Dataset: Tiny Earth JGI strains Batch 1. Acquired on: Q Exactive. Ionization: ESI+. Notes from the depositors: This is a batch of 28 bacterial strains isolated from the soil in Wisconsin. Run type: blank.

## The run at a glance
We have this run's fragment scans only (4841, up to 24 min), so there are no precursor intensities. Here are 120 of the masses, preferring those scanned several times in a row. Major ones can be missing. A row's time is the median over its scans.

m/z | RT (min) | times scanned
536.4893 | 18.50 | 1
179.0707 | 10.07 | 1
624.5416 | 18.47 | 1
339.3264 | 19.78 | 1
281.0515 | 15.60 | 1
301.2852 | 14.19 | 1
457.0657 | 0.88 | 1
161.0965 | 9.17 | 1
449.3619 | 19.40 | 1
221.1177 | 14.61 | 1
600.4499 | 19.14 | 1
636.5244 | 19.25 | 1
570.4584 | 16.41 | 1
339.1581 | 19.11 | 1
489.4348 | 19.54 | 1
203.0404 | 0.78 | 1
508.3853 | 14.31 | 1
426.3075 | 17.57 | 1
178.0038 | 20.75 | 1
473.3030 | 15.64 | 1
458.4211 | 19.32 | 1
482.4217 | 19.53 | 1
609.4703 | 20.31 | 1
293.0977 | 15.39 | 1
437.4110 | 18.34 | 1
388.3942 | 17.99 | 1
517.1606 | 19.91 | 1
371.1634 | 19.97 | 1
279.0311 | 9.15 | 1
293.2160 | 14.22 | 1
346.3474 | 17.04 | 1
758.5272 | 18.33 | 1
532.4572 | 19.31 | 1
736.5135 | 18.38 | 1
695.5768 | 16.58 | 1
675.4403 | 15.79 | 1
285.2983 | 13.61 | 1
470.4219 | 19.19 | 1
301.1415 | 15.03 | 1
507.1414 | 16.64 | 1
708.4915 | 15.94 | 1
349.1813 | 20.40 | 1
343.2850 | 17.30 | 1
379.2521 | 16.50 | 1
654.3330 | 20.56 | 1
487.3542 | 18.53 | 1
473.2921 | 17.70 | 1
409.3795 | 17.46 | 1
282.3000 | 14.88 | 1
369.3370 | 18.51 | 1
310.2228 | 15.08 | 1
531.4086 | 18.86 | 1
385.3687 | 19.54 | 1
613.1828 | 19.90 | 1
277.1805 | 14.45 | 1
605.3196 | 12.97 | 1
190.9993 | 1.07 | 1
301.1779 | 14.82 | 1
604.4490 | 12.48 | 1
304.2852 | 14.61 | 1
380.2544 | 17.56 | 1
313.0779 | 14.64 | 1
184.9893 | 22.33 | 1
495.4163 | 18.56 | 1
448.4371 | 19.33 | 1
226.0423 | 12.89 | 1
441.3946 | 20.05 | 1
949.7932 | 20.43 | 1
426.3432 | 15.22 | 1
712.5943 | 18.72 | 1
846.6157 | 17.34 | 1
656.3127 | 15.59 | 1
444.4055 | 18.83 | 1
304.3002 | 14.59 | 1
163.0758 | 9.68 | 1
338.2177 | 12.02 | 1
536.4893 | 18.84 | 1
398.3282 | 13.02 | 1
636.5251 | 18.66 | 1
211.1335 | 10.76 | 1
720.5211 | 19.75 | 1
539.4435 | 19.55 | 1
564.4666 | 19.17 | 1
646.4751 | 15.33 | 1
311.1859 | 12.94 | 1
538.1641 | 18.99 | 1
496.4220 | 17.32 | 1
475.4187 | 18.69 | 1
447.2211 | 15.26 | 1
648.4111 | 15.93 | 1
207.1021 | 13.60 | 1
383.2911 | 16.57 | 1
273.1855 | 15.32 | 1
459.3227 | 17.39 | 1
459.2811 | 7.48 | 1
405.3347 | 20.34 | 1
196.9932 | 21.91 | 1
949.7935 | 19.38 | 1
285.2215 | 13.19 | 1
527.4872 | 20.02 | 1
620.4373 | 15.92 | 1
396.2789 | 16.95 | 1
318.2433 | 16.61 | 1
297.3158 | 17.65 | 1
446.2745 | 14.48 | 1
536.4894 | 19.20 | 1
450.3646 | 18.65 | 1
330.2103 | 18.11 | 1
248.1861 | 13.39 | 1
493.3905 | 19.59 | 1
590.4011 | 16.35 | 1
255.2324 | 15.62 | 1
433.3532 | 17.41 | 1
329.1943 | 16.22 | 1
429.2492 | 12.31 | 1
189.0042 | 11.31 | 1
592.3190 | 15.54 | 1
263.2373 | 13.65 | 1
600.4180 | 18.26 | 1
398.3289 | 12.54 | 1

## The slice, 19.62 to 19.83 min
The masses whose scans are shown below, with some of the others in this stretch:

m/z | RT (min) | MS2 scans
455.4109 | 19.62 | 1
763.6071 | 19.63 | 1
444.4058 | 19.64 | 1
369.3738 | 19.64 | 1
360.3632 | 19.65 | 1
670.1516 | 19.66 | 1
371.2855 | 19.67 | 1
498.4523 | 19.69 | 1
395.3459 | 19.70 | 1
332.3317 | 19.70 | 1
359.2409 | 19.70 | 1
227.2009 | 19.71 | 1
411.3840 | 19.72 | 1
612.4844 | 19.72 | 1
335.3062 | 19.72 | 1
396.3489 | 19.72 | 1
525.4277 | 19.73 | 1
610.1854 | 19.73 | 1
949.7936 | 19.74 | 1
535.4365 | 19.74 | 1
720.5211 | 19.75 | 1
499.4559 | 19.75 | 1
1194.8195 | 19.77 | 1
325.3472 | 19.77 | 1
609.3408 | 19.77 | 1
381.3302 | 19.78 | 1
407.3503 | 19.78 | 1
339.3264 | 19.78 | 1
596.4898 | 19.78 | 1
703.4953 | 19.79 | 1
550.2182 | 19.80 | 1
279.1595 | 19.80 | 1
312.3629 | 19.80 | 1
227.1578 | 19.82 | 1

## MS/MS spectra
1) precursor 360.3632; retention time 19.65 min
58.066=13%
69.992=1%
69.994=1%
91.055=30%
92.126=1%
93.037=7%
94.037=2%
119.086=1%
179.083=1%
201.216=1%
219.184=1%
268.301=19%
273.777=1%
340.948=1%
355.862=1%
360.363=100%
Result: Cetalkonium, CCCCCCCCCCCCCCCC[N+](C)(C)Cc1ccccc1 or a close isomer (C25H46N, [M]+). Confidence 0.95. Likely class: Benzene and substituted derivatives.
Peaks: 58.066: C3H8N+; 91.055: C7H7+; 268.301: C18H38N+ (loss of C7H8); 360.363: precursor

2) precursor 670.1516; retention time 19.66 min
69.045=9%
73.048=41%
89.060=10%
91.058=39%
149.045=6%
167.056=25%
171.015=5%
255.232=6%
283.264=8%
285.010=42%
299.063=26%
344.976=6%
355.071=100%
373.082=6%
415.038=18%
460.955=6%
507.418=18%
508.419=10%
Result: Small ions: 149.045 C5H9O5+, 89.060 C4H9O2+, 69.045 C3H5N2+. No formula scored well. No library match.

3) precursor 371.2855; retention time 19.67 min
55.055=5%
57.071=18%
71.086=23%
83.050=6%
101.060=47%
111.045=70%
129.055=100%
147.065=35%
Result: Small ions: 129.055 C6H9O3+, 111.045 C6H7O2+, 101.060 C5H9O2+, 83.050 C5H7O+, 71.086 C5H11+, 57.071 C4H9+. No formula scored well. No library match.

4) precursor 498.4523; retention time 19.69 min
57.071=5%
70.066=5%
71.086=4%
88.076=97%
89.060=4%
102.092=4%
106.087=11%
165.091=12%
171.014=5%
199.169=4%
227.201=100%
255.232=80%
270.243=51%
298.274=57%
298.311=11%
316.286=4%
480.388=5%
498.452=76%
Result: The ion is C30H60NO4+. Confidence 0.95. Likely class: Fatty Acyls.
Peaks: 57.071: C4H9+; 70.066: C4H8N+; 88.076: C4H10NO+; 102.092: C5H12NO+; 106.087: C4H12NO2+; 165.091: C10H13O2+; 227.201: C14H27O2+; 255.232: C16H31O2+; 270.243: C16H32NO2+; 298.274: C18H36NO2+; 298.311: C19H40NO+; 316.286: C18H38NO3+ (loss of C12H22O); 498.452: precursor

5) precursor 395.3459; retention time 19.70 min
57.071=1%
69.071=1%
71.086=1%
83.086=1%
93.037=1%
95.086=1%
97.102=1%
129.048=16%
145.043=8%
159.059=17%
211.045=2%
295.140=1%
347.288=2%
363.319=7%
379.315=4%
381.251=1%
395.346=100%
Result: Small ions: 97.102 C7H13+, 95.086 C7H11+, 83.086 C6H11+, 71.086 C5H11+, 69.071 C5H9+, 57.071 C4H9+. No formula scored well. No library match.

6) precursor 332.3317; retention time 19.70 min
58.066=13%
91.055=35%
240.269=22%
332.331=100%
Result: Benzyl-dimethyl-tetradecylammonium, CCCCCCCCCCCCCC[N+](C)(C)Cc1ccccc1 or a close isomer (C23H42N, [M]+). Confidence 0.97. Likely class: Benzene and substituted derivatives.
Peaks: 58.066: C3H8N+; 91.055: C7H7+; 240.269: C16H34N+ (loss of C7H8); 332.331: precursor

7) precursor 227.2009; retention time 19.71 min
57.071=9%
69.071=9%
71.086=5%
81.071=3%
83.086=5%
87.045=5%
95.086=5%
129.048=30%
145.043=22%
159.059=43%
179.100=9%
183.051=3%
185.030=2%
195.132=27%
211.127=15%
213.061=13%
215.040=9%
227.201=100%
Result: Best ion formula, uncertain: C14H27O2+. The call may need more than this one scan.

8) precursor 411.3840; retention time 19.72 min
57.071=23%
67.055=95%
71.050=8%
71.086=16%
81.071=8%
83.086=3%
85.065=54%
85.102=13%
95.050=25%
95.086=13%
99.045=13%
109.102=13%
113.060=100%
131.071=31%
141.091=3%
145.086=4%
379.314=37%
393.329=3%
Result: Ion C26H51O3+, likely [M+H]+ of C26H50O3; structure open. Confidence 0.80.
Peaks: 57.071: C4H9+; 67.055: C5H7+; 71.050: C4H7O+; 71.086: C5H11+; 81.071: C6H9+; 85.065: C5H9O+; 85.102: C6H13+; 95.050: C6H7O+; 95.086: C7H11+; 99.045: C5H7O2+; 109.102: C8H13+; 113.060: C6H9O2+; 131.071: C6H11O3+
Ranked candidates for C26H50O3 [M+H]+: 0.21 icosyl 5-hydroxy-2-methylpent-2-enoate, CCCCCCCCCCCCCCCCCCCCOC(=O)C(C)=CCCO; 0.05 2-octyldodecyl 6-oxohexanoate, CCCCCCCCCCC(CCCCCCCC)COC(=O)CCCCC=O; 0.74 something else

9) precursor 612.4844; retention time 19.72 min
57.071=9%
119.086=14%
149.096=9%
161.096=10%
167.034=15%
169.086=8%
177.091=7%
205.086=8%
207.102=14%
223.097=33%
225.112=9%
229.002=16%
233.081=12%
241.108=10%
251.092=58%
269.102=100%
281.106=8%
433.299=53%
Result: Small ions: 119.086 C9H11+, 57.071 C4H9+. No formula scored well. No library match.

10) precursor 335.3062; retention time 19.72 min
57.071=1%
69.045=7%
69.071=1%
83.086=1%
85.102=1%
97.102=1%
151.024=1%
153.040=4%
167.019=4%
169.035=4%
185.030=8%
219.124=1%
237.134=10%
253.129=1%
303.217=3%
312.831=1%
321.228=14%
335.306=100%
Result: Small ions: 97.102 C7H13+, 85.102 C6H13+, 83.086 C6H11+, 69.071 C5H9+, 69.045 C3H5N2+, 57.071 C4H9+. No formula scored well. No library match.

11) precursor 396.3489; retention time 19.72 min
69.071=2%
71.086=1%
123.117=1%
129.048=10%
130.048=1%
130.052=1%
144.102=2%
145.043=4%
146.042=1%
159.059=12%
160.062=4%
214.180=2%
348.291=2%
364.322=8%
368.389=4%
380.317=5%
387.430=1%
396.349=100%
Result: Precursor loses CH4O to 364.322. Small ions: 123.117 C9H15+, 71.086 C5H11+, 69.071 C5H9+. No formula scored well. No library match.

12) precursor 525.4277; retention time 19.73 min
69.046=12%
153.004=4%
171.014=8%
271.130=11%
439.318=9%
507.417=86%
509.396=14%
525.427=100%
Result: Formula C30H56N2O5 ([M+H]+), rings plus double bonds: 4. No structure assigned.
Peaks: 69.046: C3H5N2+; 271.130: C12H19N2O5+; 439.318: C24H43N2O5+ (loss of C6H14); 507.417: C30H55N2O4+ (loss of H2O); 509.396: C29H53N2O5+ (loss of CH4); 525.427: precursor

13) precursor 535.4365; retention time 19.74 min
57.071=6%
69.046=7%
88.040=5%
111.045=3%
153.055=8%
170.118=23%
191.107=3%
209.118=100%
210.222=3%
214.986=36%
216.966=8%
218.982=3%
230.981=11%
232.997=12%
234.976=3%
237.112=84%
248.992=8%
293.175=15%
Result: Best ion formula, uncertain: C33H59O5+. Confidence 0.59.
Peaks: 57.071: C4H9+; 153.055: C8H9O3+; 209.118: C12H17O3+; 237.112: C13H17O4+

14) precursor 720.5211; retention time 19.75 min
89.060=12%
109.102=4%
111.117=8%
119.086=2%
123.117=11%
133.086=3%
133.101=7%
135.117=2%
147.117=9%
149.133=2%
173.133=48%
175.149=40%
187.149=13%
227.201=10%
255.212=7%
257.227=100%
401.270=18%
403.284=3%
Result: Ion C45H70NO6+, likely [M+NH4]+ of C45H66O6; structure open. Confidence 0.93.
Peaks: 111.117: C8H15+; 123.117: C9H15+; 133.101: C10H13+; 147.117: C11H15+; 173.133: C13H17+; 175.149: C13H19+; 187.149: C14H19+; 227.201: C14H27O2+; 255.212: C19H27+; 257.227: C19H29+; 401.270: C25H37O4+

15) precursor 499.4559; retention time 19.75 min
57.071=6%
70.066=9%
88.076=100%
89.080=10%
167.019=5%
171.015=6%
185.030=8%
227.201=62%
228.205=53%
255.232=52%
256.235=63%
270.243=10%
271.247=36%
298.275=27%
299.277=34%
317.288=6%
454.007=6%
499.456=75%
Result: The ion is C30H60NO4+. Confidence 0.92. Likely class: Fatty Acyls. What was isolated is the M+1 isotope of that ion.

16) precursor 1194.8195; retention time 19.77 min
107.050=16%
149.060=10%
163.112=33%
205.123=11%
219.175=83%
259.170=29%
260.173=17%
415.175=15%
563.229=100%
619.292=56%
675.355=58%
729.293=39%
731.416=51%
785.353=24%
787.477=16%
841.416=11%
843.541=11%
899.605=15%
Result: Best ion formula, uncertain: C73H112NO12+. Confidence 0.69.
Peaks: 107.050: C7H7O+; 149.060: C9H9O2+; 163.112: C11H15O+; 205.123: C13H17O2+; 219.175: C15H23O+; 259.170: C17H23O2+; 675.355: C40H51O9+; 729.293: C41H45O12+; 731.416: C44H59O9+; 899.605: C56H83O9+

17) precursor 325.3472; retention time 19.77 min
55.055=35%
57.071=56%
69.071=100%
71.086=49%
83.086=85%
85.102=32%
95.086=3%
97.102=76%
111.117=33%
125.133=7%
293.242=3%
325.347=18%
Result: Ion C22H45O+, likely [M+H]+ of C22H44O; structure open. Confidence 0.92.
Peaks: 55.055: C4H7+; 57.071: C4H9+; 69.071: C5H9+; 71.086: C5H11+; 83.086: C6H11+; 85.102: C6H13+; 97.102: C7H13+; 111.117: C8H15+; 125.133: C9H17+; 325.347: precursor

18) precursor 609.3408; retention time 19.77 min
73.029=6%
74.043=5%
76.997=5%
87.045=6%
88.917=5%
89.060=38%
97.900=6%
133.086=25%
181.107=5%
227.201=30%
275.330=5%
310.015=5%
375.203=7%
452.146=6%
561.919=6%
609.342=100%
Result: Small ions: 133.086 C6H13O3+, 89.060 C4H9O2+, 87.045 C4H7O2+, 73.029 C3H5O2+. Often a marker: 133.086 (polyethylene glycol unit), 89.060 (polyethylene glycol unit); isomers are possible. No formula scored well. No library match.

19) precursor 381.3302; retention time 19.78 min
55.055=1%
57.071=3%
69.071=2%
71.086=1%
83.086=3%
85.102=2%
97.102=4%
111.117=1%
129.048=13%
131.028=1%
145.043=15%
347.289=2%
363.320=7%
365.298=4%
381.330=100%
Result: Precursor loses H2O to 363.320. Small ions: 111.117 C8H15+, 97.102 C7H13+, 85.102 C6H13+, 83.086 C6H11+, 71.086 C5H11+, 69.071 C5H9+, 57.071 C4H9+. No formula scored well. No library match.

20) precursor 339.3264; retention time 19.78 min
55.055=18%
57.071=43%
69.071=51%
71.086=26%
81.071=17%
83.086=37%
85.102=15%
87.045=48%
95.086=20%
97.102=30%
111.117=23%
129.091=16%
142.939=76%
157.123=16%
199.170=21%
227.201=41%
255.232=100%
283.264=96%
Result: The ion is C22H43O2+. Confidence 0.99.
Peaks: 55.055: C4H7+; 57.071: C4H9+; 69.071: C5H9+; 71.086: C5H11+; 81.071: C6H9+; 83.086: C6H11+; 85.102: C6H13+; 87.045: C4H7O2+; 95.086: C7H11+; 97.102: C7H13+; 111.117: C8H15+; 129.091: C7H13O2+; 157.123: C9H17O2+ (loss of C13H26); 199.170: C12H23O2+ (loss of C10H20); 227.201: C14H27O2+ (loss of C8H16); 255.232: C16H31O2+ (loss of C6H12); 283.264: C18H35O2+ (loss of C4H8)

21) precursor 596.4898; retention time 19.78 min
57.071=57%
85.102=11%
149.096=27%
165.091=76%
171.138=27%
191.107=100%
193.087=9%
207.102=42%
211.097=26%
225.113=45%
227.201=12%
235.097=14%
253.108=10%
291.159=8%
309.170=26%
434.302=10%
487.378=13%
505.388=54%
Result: Ion C35H66NO6+, likely [M+NH4]+ of C35H62O6; structure open. Confidence 0.76.
Peaks: 57.071: C4H9+; 85.102: C6H13+; 149.096: C10H13O+; 165.091: C10H13O2+; 171.138: C10H19O2+; 191.107: C12H15O2+; 193.087: C11H13O3+; 207.102: C12H15O3+; 211.097: C11H15O4+; 225.113: C12H17O4+; 227.201: C14H27O2+; 235.097: C13H15O4+; 253.108: C13H17O5+; 291.159: C17H23O4+; 309.170: C17H25O5+
Ranked candidates for C35H62O6 [M+NH4]+: 0.27 CCCCCCCCCCCCCCCCCCOC(=O)CC1OC2OC3(C)CCC4C(C)CCC(C1C)C24OO3; 0.06 CCCCCCCCCOc1c(O)c(OC(=O)O)c(CCCCC)c(CCCCC)c1OCCCCCCCCC; 0.67 something else

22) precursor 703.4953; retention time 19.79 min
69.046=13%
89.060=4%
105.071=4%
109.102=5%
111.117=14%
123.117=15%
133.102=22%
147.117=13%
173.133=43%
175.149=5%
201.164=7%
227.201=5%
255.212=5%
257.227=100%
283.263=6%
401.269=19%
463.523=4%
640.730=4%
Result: Comes out with scan 14, and together they fit one molecule, C45H66O6, as [M+NH4]+ there and [M+H]+ here. That would make the ion C45H67O6+.
Peaks: 109.102: C8H13+; 111.117: C8H15+; 123.117: C9H15+; 133.102: C10H13+; 147.117: C11H15+; 173.133: C13H17+; 175.149: C13H19+; 201.164: C15H21+; 227.201: C14H27O2+; 255.212: C19H27+; 257.227: C19H29+; 283.263: C18H35O2+; 401.269: C25H37O4+

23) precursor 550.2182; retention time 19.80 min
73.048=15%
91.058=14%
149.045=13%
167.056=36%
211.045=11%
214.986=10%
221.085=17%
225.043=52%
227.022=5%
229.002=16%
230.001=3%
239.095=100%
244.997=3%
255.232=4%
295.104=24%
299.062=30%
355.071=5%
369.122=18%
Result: Likely siloxane background ion. Confidence 0.95.

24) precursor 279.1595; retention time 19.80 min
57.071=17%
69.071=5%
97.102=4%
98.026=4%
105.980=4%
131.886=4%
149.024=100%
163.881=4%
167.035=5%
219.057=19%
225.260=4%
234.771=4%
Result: [M+H]+ of C16H22O4; probably Dibutyl phthalate, CCCCOC(=O)c1ccccc1C(=O)OCCCC or a near isomer. Confidence 0.79. Likely class: Benzene and substituted derivatives.
Peaks: 57.071: C4H9+; 69.071: C5H9+; 97.102: C7H13+ (loss of C9H10O4); 149.024: C8H5O3+ (loss of C8H18O); 167.035: C8H7O4+ (loss of C8H16)

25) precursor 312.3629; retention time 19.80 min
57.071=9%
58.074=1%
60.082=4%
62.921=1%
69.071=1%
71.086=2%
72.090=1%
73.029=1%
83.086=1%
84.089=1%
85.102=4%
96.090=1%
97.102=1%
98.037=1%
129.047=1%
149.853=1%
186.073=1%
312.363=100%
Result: Formula candidates: C21H46N+ 0.82. Assuming C21H46N+: peaks explained: 97.102 C7H13+, 85.102 C6H13+, 83.086 C6H11+, 71.086 C5H11+, 69.071 C5H9+, 60.082 C3H10N+, 57.071 C4H9+. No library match.

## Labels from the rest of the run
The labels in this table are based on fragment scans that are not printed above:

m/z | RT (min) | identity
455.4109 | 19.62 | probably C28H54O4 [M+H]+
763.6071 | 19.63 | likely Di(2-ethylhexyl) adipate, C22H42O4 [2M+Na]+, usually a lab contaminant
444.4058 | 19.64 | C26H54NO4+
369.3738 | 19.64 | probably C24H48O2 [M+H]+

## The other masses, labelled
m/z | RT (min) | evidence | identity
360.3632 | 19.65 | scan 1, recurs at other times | Cetalkonium or an isomer, C25H46N [M]+, usually a lab contaminant (perhaps background, or a peak's tail)
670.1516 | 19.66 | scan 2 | unknown
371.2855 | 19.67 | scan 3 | unknown
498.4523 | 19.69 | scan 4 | C30H60NO4+
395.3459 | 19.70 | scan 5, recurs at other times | unknown (perhaps background, or a peak's tail)
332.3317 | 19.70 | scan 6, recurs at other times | Benzyl-dimethyl-tetradecylammonium or an isomer, C23H42N [M]+, usually a lab contaminant (perhaps background, or a peak's tail)
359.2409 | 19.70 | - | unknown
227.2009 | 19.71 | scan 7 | tentatively C14H27O2+
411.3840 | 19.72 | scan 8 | probably C26H50O3 [M+H]+
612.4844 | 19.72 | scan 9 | unknown
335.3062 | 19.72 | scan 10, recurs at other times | unknown (perhaps background, or a peak's tail)
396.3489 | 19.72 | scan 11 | unknown
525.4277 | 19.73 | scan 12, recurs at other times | probably C30H56N2O5 [M+H]+ (perhaps background, or a peak's tail)
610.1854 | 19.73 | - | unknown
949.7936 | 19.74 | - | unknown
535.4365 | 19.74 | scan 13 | tentatively C33H59O5+
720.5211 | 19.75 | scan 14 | probably C45H66O6 [M+NH4]+
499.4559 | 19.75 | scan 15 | perhaps an isotope peak of C30H60NO4+
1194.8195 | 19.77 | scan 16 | tentatively C73H112NO12+
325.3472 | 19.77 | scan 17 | probably C22H44O [M+H]+
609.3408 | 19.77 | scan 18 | unknown
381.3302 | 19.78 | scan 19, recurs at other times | unknown (perhaps background, or a peak's tail)
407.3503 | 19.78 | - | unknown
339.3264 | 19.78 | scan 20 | C22H43O2+
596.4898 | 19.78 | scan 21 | probably C35H62O6 [M+NH4]+
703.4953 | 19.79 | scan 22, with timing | probably [M+H]+ of the molecule that gives 720.5211 (C45H66O6)
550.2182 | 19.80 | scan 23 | probably a siloxane background ion
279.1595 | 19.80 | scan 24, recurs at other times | likely Dibutyl phthalate or an isomer, C16H22O4 [M+H]+, usually a lab contaminant (perhaps background, or a peak's tail)
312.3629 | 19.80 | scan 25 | unknown
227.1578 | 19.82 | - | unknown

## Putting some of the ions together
- At 19.75 min, 2 masses probably come from one molecule, C45H66O6: 720.5211 [M+NH4]+ and 703.4953 [M+H]+.